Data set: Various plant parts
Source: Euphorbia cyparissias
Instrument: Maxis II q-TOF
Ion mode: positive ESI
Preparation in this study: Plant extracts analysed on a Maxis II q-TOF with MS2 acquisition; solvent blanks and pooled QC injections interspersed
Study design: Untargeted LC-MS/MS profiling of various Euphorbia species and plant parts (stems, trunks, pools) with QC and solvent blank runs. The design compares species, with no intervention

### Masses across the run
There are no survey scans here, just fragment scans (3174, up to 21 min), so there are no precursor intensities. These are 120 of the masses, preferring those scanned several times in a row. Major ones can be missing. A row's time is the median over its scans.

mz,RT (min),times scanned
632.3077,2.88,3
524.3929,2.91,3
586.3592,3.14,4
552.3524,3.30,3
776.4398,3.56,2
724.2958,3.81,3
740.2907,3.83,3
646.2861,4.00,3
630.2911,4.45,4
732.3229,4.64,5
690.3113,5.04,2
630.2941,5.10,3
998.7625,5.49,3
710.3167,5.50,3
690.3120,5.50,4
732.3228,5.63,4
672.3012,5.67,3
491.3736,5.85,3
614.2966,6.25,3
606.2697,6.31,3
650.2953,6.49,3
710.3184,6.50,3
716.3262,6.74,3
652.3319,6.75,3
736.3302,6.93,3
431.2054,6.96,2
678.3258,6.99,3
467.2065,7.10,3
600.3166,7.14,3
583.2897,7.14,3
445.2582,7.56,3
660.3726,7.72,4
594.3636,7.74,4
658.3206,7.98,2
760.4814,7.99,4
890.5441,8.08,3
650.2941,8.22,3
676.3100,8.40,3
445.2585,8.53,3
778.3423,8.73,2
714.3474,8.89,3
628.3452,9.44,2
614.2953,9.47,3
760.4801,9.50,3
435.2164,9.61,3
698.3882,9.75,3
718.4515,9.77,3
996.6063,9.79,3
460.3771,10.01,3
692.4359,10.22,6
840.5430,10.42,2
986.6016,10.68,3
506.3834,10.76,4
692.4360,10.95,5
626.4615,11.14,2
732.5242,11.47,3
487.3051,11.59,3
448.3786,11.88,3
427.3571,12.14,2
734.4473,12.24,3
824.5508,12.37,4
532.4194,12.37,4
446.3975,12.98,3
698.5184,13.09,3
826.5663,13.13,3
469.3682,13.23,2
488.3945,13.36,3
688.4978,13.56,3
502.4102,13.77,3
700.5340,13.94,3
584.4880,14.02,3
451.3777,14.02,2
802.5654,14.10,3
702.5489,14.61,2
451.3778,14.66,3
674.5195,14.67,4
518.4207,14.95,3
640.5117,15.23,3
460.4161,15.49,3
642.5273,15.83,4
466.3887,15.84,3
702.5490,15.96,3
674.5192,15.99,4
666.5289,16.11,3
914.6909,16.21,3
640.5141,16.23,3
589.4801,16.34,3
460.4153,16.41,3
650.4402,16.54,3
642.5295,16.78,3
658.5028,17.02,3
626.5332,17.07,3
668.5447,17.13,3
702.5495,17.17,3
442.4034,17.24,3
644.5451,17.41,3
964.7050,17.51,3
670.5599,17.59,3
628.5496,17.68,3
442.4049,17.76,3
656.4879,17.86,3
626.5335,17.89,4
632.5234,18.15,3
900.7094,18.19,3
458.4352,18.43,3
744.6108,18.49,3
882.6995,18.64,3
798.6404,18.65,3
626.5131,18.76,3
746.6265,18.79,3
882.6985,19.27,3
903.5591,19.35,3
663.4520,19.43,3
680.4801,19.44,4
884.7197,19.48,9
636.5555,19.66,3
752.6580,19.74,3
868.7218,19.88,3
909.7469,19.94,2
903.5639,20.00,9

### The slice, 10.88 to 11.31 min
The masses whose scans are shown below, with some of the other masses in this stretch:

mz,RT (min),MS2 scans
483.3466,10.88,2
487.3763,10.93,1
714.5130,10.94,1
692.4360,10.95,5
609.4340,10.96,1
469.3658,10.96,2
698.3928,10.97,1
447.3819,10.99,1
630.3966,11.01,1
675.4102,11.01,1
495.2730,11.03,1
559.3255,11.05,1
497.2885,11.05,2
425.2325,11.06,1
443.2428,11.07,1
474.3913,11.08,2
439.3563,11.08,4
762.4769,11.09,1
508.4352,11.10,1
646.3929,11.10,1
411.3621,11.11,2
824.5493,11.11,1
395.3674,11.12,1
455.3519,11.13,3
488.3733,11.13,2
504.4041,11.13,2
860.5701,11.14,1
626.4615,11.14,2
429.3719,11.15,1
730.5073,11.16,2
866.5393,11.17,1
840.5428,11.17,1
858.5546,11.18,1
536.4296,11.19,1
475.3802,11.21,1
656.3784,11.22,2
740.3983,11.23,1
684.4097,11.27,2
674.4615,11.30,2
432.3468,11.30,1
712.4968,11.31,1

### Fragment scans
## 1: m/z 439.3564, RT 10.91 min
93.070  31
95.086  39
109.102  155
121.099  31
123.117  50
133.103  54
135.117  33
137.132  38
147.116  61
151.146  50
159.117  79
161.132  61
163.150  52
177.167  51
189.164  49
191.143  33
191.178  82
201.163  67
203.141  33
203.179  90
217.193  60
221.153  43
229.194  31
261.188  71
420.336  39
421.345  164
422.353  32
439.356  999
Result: Ion formula C30H47O2+; adduct and structure open.
Annotated peaks: 439.356 C30H47O2+ precursor | 421.345 C30H45O+ loss of H2O | 229.194 C17H25+ | 221.153 C14H21O2+ | 217.193 C16H25+ | 203.179 C15H23+ | 203.141 C14H19O+ | 201.163 C15H21+ | 191.178 C14H23+ | 191.143 C13H19O+ | 189.164 C14H21+ | 163.150 C12H19+ | 161.132 C12H17+ | 159.117 C12H15+ | 147.116 C11H15+ | 137.132 C10H17+ | 135.117 C10H15+ | 123.117 C9H15+ | 109.102 C8H13+ | 95.086 C7H11+ | 93.070 C7H9+

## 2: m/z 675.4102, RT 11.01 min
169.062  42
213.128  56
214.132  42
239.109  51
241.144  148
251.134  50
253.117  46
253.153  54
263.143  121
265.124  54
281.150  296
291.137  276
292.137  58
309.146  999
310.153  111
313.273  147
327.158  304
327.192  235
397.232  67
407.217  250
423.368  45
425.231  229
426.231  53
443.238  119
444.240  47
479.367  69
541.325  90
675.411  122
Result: Ion formula probably C38H59O10+.
Annotated peaks: 675.411 C38H59O10+ precursor | 541.325 C36H45O4+ | 443.238 C26H35O6+ | 425.231 C26H33O5+ | 397.232 C25H33O4+ | 327.192 C21H27O3+ | 327.158 C20H23O4+ | 313.273 C19H37O3+ | 309.146 C20H21O3+ | 291.137 C20H19O2+ | 281.150 C19H21O2+ | 263.143 C19H19O+ | 241.144 C13H21O4+ | 239.109 C16H15O2+ | 213.128 C15H17O+

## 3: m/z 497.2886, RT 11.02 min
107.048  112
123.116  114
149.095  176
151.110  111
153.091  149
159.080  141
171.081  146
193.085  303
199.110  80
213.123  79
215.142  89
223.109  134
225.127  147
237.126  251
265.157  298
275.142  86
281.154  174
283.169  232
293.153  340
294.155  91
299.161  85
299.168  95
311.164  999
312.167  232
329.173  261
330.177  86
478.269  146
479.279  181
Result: Ion formula C30H41O6+; adduct and structure open. Class: Prenol lipids.
Annotated peaks: 479.279 C30H39O5+ loss of H2O | 329.173 C20H25O4+ loss of C10H16O2 | 311.164 C20H23O3+ loss of C10H18O3 | 299.161 C19H23O3+ loss of C11H18O3 | 293.153 C20H21O2+ | 283.169 C19H23O2+ | 281.154 C19H21O2+ | 275.142 C20H19O+ | 265.157 C19H21O+ | 237.126 C17H17O+ | 225.127 C16H17O+ | 223.109 C16H15O+ | 215.142 C15H19O+ | 199.110 C14H15O+ | 193.085 C11H13O3+ | 171.081 C12H11O+ | 159.080 C11H11O+ | 153.091 C9H13O2+ | 151.110 C10H15O+ | 149.095 C10H13O+ | 123.116 C9H15+ | 107.048 C7H7O+

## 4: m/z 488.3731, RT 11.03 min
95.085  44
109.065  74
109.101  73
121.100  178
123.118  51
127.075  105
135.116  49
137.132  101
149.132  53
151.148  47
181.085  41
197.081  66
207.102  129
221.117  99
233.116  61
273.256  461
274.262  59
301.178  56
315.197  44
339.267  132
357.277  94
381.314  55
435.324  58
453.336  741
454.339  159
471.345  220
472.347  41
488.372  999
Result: Ion formula probably C30H50NO4+.
Annotated peaks: 488.372 C30H50NO4+ precursor | 471.345 C30H47O4+ loss of NH3 | 453.336 C30H45O3+ loss of H2O + NH3 | 435.324 C30H43O2+ loss of 2 H2O + NH3 | 381.314 C27H41O+ loss of C3H9NO3 | 357.277 C24H37O2+ loss of C6H13NO2 | 339.267 C24H35O+ loss of C6H15NO3 | 315.197 C20H27O3+ loss of C10H23NO | 301.178 C19H25O3+ loss of C11H25NO | 273.256 C20H33+ | 233.116 C14H17O3+ | 221.117 C13H17O3+ | 207.102 C12H15O3+ | 197.081 C10H13O4+ | 181.085 C10H13O3+ | 151.148 C11H19+ | 149.132 C11H17+ | 137.132 C10H17+ | 135.116 C10H15+ | 127.075 C7H11O2+ | 123.118 C9H15+ | 109.101 C8H13+ | 109.065 C7H9O+ | 95.085 C7H11+

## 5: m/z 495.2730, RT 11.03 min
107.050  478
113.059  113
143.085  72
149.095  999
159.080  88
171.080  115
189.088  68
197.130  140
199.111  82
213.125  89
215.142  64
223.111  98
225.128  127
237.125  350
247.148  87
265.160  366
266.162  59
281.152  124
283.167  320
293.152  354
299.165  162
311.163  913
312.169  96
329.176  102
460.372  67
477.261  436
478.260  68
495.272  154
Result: Ion formula C30H39O6+; adduct and structure open. Class: Prenol lipids.
Annotated peaks: 495.272 C30H39O6+ precursor | 477.261 C30H37O5+ loss of H2O | 329.176 C20H25O4+ loss of C10H14O2 | 311.163 C20H23O3+ loss of C10H16O3 | 299.165 C19H23O3+ loss of C11H16O3 | 293.152 C20H21O2+ | 283.167 C19H23O2+ | 281.152 C19H21O2+ | 265.160 C19H21O+ | 247.148 C19H19+ | 237.125 C17H17O+ | 225.128 C16H17O+ | 223.111 C16H15O+ | 215.142 C15H19O+ | 213.125 C15H17O+ | 199.111 C14H15O+ | 197.130 C15H17+ | 171.080 C12H11O+ | 159.080 C11H11O+ | 149.095 C10H13O+ | 143.085 C11H11+ | 113.059 C6H9O2+ | 107.050 C7H7O+

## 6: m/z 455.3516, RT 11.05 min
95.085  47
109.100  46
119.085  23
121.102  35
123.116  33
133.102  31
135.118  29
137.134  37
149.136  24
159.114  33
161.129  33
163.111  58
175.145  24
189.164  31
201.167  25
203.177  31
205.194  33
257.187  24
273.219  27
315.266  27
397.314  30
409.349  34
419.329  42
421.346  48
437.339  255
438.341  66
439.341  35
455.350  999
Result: C30H47O3+; most likely C30H46O3 as [M+H]+. No structure assigned.
Annotated peaks: 455.350 C30H47O3+ precursor | 437.339 C30H45O2+ loss of H2O | 419.329 C30H43O+ loss of 2 H2O | 409.349 C29H45O+ loss of CH2O2 | 315.266 C22H35O+ loss of C8H12O2 | 273.219 C19H29O+ loss of C11H18O2 | 257.187 C18H25O+ loss of C12H22O2 | 205.194 C15H25+ | 203.177 C15H23+ | 189.164 C14H21+ | 163.111 C11H15O+ | 137.134 C10H17+ | 135.118 C10H15+ | 123.116 C9H15+ | 119.085 C9H11+ | 109.100 C8H13+ | 95.085 C7H11+

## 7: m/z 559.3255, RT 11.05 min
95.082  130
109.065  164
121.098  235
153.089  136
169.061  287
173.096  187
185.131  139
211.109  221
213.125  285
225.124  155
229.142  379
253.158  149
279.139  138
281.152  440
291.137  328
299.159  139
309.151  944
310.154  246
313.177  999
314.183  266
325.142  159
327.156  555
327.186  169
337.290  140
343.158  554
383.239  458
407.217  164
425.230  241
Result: Ion formula probably C32H47O8+.
Annotated peaks: 425.230 C26H33O5+ loss of C6H14O3 | 383.239 C21H35O6+ loss of C11H12O2 | 337.290 C25H37+ | 327.156 C20H23O4+ | 325.142 C20H21O4+ | 313.177 C20H25O3+ | 291.137 C20H19O2+ | 281.152 C19H21O2+ | 279.139 C19H19O2+ | 253.158 C18H21O+ | 229.142 C12H21O4+ | 225.124 C16H17O+ | 213.125 C15H17O+ | 185.131 C14H17+ | 173.096 C12H13O+ | 153.089 C9H13O2+ | 109.065 C7H9O+

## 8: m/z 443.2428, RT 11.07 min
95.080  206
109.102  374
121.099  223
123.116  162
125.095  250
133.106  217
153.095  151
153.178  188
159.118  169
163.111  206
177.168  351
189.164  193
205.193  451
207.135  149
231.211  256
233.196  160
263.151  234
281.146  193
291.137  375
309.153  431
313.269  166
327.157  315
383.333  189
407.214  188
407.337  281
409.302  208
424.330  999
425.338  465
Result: Ion formula probably C26H35O6+. A better scan would help confirm this.

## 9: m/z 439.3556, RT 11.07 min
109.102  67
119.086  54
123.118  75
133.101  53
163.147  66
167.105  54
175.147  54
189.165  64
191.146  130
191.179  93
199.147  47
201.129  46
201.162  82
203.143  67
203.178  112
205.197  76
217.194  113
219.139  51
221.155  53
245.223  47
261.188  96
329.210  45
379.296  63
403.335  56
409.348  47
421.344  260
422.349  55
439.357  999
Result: Ion formula C30H47O2+; adduct and structure open.
Annotated peaks: 439.357 C30H47O2+ precursor | 421.344 C30H45O+ loss of H2O | 409.348 C29H45O+ loss of CH2O | 403.335 C30H43+ loss of 2 H2O | 379.296 C27H39O+ loss of C3H8O | 245.223 C18H29+ loss of C12H18O2 | 221.155 C14H21O2+ | 219.139 C14H19O2+ | 217.194 C16H25+ | 205.197 C15H25+ | 203.178 C15H23+ | 203.143 C14H19O+ | 201.162 C15H21+ | 199.147 C15H19+ | 191.179 C14H23+ | 189.165 C14H21+ | 175.147 C13H19+ | 167.105 C10H15O2+ | 163.147 C12H19+ | 123.118 C9H15+ | 119.086 C9H11+ | 109.102 C8H13+

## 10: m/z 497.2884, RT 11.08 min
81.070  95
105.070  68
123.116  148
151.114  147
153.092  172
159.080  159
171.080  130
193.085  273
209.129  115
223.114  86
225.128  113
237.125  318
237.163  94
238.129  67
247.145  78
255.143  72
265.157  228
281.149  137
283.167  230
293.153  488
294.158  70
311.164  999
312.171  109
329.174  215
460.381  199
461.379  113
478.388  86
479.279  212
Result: Ion formula C30H41O6+; adduct and structure open. Class: Prenol lipids.
Annotated peaks: 479.279 C30H39O5+ loss of H2O | 329.174 C20H25O4+ loss of C10H16O2 | 311.164 C20H23O3+ loss of C10H18O3 | 293.153 C20H21O2+ | 283.167 C19H23O2+ | 265.157 C19H21O+ | 247.145 C19H19+ | 237.163 C18H21+ | 237.125 C17H17O+ | 225.128 C16H17O+ | 223.114 C16H15O+ | 193.085 C11H13O3+ | 171.080 C12H11O+ | 159.080 C11H11O+ | 153.092 C9H13O2+ | 123.116 C9H15+ | 105.070 C8H9+ | 81.070 C6H9+

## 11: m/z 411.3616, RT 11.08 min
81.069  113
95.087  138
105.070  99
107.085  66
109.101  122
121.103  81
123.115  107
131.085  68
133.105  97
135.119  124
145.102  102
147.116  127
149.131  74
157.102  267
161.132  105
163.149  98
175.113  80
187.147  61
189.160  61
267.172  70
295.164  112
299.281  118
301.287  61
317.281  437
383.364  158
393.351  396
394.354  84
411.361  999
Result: Ion formula C29H47O+; adduct and structure open.
Annotated peaks: 411.361 C29H47O+ precursor | 393.351 C29H45+ loss of H2O | 383.364 C28H47+ loss of CO | 317.281 C22H37O+ loss of C7H10 | 301.287 C22H37+ loss of C7H10O | 187.147 C14H19+ | 175.113 C12H15O+ | 163.149 C12H19+ | 161.132 C12H17+ | 157.102 C12H13+ | 149.131 C11H17+ | 147.116 C11H15+ | 145.102 C11H13+ | 131.085 C10H11+ | 123.115 C9H15+ | 109.101 C8H13+ | 107.085 C8H11+ | 105.070 C8H9+ | 95.087 C7H11+ | 81.069 C6H9+

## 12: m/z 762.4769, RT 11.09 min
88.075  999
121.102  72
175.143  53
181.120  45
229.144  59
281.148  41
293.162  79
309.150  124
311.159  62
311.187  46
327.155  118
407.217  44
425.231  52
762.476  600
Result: By mass alone: 88.075 C4H10NO+.

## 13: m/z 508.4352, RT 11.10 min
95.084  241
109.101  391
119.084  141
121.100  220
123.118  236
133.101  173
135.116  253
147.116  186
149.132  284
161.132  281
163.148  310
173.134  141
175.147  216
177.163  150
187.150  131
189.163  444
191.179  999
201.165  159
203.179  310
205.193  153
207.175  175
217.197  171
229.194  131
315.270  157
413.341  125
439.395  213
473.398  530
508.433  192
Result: C31H58NO4+; most likely C31H54O4 as [M+NH4]+. No structure assigned.
Annotated peaks: 508.433 C31H58NO4+ precursor | 473.398 C31H53O3+ loss of H2O + NH3 | 413.341 C28H45O2+ | 229.194 C17H25+ | 207.175 C14H23O+ | 205.193 C15H25+ | 203.179 C15H23+ | 201.165 C15H21+ | 191.179 C14H23+ | 189.163 C14H21+ | 187.150 C14H19+ | 177.163 C13H21+ | 175.147 C13H19+ | 173.134 C13H17+ | 163.148 C12H19+ | 161.132 C12H17+ | 149.132 C11H17+ | 147.116 C11H15+ | 135.116 C10H15+ | 123.118 C9H15+ | 119.084 C9H11+ | 109.101 C8H13+ | 95.084 C7H11+
Structure candidates for C31H54O4 [M+NH4]+, most likely first: 10% CC(C)(C=CCCC(C)(O)C1CCC2(C)C1CCC1C3(C)CCC(O)C(C)(C)C3CCC12C)OO | 90% none of these

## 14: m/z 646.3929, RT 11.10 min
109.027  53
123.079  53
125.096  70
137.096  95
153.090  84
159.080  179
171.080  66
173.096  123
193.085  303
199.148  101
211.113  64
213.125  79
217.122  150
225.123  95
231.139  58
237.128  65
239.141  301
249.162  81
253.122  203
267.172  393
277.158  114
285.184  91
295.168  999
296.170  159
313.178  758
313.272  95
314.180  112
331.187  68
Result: Tentative formulas, best first: C36H56NO9+ 0.12.

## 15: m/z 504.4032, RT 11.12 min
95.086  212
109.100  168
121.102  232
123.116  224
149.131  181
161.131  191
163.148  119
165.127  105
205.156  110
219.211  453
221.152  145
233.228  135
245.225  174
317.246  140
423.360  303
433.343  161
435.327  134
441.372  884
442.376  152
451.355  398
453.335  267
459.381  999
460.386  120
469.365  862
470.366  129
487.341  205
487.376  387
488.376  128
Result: Ion formula C31H54NO4+; adduct and structure open.
Annotated peaks: 488.376 C30H50NO4+ loss of CH4 | 487.376 C31H51O4+ loss of NH3 | 470.366 C30H48NO3+ | 469.365 C31H49O3+ loss of H2O + NH3 | 459.381 C30H51O3+ loss of CH3NO | 451.355 C31H47O2+ loss of 2 H2O + NH3 | 441.372 C30H49O2+ loss of CH5NO2 | 433.343 C31H45O+ | 423.360 C30H47O+ | 317.246 C21H33O2+ loss of C10H21NO2 | 245.225 C18H29+ | 233.228 C17H29+ | 221.152 C14H21O2+ | 219.211 C16H27+ | 205.156 C14H21O+ | 165.127 C11H17O+ | 163.148 C12H19+ | 161.131 C12H17+ | 149.131 C11H17+ | 123.116 C9H15+ | 109.100 C8H13+ | 95.086 C7H11+

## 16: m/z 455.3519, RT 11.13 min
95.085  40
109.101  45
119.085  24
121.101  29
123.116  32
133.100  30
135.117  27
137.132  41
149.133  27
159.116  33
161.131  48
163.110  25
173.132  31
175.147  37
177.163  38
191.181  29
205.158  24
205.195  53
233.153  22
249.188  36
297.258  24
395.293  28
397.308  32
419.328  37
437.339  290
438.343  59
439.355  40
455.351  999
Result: C30H47O3+; most likely C30H46O3 as [M+H]+. No structure assigned.
Annotated peaks: 455.351 C30H47O3+ precursor | 437.339 C30H45O2+ loss of H2O | 419.328 C30H43O+ loss of 2 H2O | 397.308 C27H41O2+ loss of C3H6O | 395.293 C27H39O2+ loss of C3H8O | 297.258 C22H33+ loss of C8H14O3 | 233.153 C15H21O2+ | 205.195 C15H25+ | 205.158 C14H21O+ | 191.181 C14H23+ | 177.163 C13H21+ | 175.147 C13H19+ | 173.132 C13H17+ | 163.110 C11H15O+ | 161.131 C12H17+ | 159.116 C12H15+ | 149.133 C11H17+ | 137.132 C10H17+ | 135.117 C10H15+ | 123.116 C9H15+ | 119.085 C9H11+ | 109.101 C8H13+ | 95.085 C7H11+

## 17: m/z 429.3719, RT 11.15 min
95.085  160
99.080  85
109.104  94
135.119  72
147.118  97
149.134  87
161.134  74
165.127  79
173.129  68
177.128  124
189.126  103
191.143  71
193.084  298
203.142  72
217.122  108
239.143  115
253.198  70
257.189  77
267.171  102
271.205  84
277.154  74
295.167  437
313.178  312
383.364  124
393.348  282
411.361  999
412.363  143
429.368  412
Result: Ion formula C29H49O2+; adduct and structure open.
Annotated peaks: 429.368 C29H49O2+ precursor | 411.361 C29H47O+ loss of H2O | 393.348 C29H45+ loss of 2 H2O | 383.364 C28H47+ loss of CH2O2 | 271.205 C19H27O+ loss of C10H22O | 257.189 C18H25O+ loss of C11H24O | 217.122 C14H17O2+ | 203.142 C14H19O+ | 191.143 C13H19O+ | 189.126 C13H17O+ | 177.128 C12H17O+ | 165.127 C11H17O+ | 161.134 C12H17+ | 147.118 C11H15+ | 99.080 C6H11O+ | 95.085 C7H11+

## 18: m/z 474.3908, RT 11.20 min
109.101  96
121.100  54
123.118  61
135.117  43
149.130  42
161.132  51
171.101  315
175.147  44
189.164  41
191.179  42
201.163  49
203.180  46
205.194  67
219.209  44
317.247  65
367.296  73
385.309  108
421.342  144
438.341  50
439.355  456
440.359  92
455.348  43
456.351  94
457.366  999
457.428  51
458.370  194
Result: C30H52NO3+; most likely C30H48O3 as [M+NH4]+. No structure assigned.
Annotated peaks: 457.366 C30H49O3+ loss of NH3 | 439.355 C30H47O2+ loss of H2O + NH3 | 421.342 C30H45O+ loss of 2 H2O + NH3 | 385.309 C26H41O2+ loss of C4H11NO | 317.247 C21H33O2+ loss of C9H19NO | 219.209 C16H27+ | 205.194 C15H25+ | 203.180 C15H23+ | 201.163 C15H21+ | 191.179 C14H23+ | 189.164 C14H21+ | 175.147 C13H19+ | 171.101 C9H15O3+ | 161.132 C12H17+ | 149.130 C11H17+ | 135.117 C10H15+ | 123.118 C9H15+ | 109.101 C8H13+

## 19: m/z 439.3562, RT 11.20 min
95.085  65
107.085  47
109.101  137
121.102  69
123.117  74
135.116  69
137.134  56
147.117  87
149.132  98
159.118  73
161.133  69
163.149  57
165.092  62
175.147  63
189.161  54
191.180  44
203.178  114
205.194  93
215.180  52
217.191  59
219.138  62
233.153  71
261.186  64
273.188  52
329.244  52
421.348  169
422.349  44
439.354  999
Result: Ion formula C30H47O2+; adduct and structure open.
Annotated peaks: 439.354 C30H47O2+ precursor | 421.348 C30H45O+ loss of H2O | 329.244 C22H33O2+ loss of C8H14 | 273.188 C18H25O2+ loss of C12H22 | 261.186 C17H25O2+ loss of C13H22 | 233.153 C15H21O2+ | 219.138 C14H19O2+ | 215.180 C16H23+ | 205.194 C15H25+ | 203.178 C15H23+ | 191.180 C14H23+ | 175.147 C13H19+ | 165.092 C10H13O2+ | 163.149 C12H19+ | 161.133 C12H17+ | 159.118 C12H15+ | 149.132 C11H17+ | 147.117 C11H15+ | 137.134 C10H17+ | 135.116 C10H15+ | 123.117 C9H15+ | 109.101 C8H13+ | 107.085 C8H11+ | 95.085 C7H11+

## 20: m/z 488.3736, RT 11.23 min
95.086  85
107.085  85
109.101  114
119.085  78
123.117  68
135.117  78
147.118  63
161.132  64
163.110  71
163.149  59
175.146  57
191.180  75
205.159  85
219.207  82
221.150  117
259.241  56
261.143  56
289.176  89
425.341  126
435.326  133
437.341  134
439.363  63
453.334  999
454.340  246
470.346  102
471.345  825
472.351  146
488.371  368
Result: C30H50NO4+; most likely C30H46O4 as [M+NH4]+. No structure assigned.
Annotated peaks: 488.371 C30H50NO4+ precursor | 471.345 C30H47O4+ loss of NH3 | 453.334 C30H45O3+ loss of H2O + NH3 | 435.326 C30H43O2+ loss of 2 H2O + NH3 | 425.341 C29H45O2+ loss of CH5NO2 | 289.176 C18H25O3+ loss of C12H25NO | 259.241 C19H31+ | 205.159 C14H21O+ | 191.180 C14H23+ | 163.149 C12H19+ | 163.110 C11H15O+ | 161.132 C12H17+ | 147.118 C11H15+ | 135.117 C10H15+ | 123.117 C9H15+ | 119.085 C9H11+ | 109.101 C8H13+ | 107.085 C8H11+ | 95.086 C7H11+

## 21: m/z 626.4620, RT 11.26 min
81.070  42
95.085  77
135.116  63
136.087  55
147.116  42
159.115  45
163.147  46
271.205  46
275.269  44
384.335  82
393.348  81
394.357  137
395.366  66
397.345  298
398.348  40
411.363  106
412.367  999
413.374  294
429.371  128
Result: C35H64NO8+; most likely C35H60O8 as [M+NH4]+. No structure assigned.
Annotated peaks: 429.371 C29H49O2+ loss of C6H15NO6 | 413.374 C29H49O+ | 271.205 C19H27O+ | 163.147 C12H19+ | 159.115 C12H15+ | 147.116 C11H15+ | 135.116 C10H15+ | 95.085 C7H11+ | 81.070 C6H9+

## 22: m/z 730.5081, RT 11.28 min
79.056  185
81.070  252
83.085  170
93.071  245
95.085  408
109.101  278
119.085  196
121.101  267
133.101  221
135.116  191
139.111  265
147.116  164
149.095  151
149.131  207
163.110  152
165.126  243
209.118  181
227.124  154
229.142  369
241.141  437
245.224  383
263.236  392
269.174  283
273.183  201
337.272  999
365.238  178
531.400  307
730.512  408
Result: Ion formula probably C39H72NO11+. This ion alone may not settle the call.
Annotated peaks: 730.512 C39H72NO11+ precursor | 337.272 C21H37O3+ | 273.183 C18H25O2+ | 269.174 C15H25O4+ | 263.236 C18H31O+ | 245.224 C18H29+ | 241.141 C13H21O4+ | 229.142 C12H21O4+ | 209.118 C12H17O3+ | 165.126 C11H17O+ | 163.110 C11H15O+ | 149.131 C11H17+ | 149.095 C10H13O+ | 147.116 C11H15+ | 139.111 C9H15O+ | 135.116 C10H15+ | 119.085 C9H11+ | 109.101 C8H13+ | 95.085 C7H11+ | 93.071 C7H9+ | 83.085 C6H11+ | 81.070 C6H9+ | 79.056 C6H7+

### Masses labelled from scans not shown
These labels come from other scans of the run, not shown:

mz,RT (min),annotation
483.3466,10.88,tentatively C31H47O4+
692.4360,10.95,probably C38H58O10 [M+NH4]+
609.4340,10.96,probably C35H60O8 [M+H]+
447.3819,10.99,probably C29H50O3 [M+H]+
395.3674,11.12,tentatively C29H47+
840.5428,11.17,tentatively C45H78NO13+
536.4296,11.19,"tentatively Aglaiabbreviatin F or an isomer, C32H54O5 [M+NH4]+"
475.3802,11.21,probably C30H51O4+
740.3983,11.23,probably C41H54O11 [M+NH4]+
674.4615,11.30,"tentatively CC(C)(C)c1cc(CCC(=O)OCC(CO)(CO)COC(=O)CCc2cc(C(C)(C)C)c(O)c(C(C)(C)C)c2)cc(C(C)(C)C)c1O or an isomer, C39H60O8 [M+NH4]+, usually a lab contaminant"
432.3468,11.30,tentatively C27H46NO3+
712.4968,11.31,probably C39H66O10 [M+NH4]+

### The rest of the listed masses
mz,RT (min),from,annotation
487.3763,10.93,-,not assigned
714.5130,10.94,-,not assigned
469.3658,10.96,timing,probably [M+Na]+ of the molecule that gives 447.3819 (C29H50O3)
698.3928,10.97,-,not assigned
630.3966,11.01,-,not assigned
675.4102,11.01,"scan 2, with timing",probably [M+H]+ of the molecule that gives 692.4360 (C38H58O10)
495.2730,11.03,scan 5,C30H39O6+
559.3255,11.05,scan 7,tentatively C32H47O8+
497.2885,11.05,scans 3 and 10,C30H41O6+
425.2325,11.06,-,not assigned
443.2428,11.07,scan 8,tentatively C26H35O6+
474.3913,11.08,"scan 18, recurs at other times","probably C30H48O3 [M+NH4]+ (perhaps background, or a peak's tail)"
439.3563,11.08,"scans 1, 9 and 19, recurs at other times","C30H47O2+ (perhaps background, or a peak's tail)"
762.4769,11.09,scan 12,not assigned
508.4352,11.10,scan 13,probably C31H54O4 [M+NH4]+
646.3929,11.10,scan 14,not assigned
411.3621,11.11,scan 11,C29H47O+
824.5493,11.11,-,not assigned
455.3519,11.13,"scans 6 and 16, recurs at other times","probably C30H46O3 [M+H]+ (perhaps background, or a peak's tail)"
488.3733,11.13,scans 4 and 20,probably C30H46O4 [M+NH4]+
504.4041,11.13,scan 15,C31H54NO4+
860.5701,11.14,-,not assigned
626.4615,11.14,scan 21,probably C35H60O8 [M+NH4]+
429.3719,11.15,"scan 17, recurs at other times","C29H49O2+ (perhaps background, or a peak's tail)"
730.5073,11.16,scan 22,tentatively C39H72NO11+
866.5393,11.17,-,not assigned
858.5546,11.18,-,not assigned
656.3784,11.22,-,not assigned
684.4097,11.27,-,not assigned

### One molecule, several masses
- At 10.95 min, 2 masses probably come from one molecule, C38H58O10: 692.4360 [M+NH4]+ and 675.4102 [M+H]+.
- At 10.99 min, 2 masses probably come from one molecule, C29H50O3: 447.3819 [M+H]+ and 469.3658 [M+Na]+.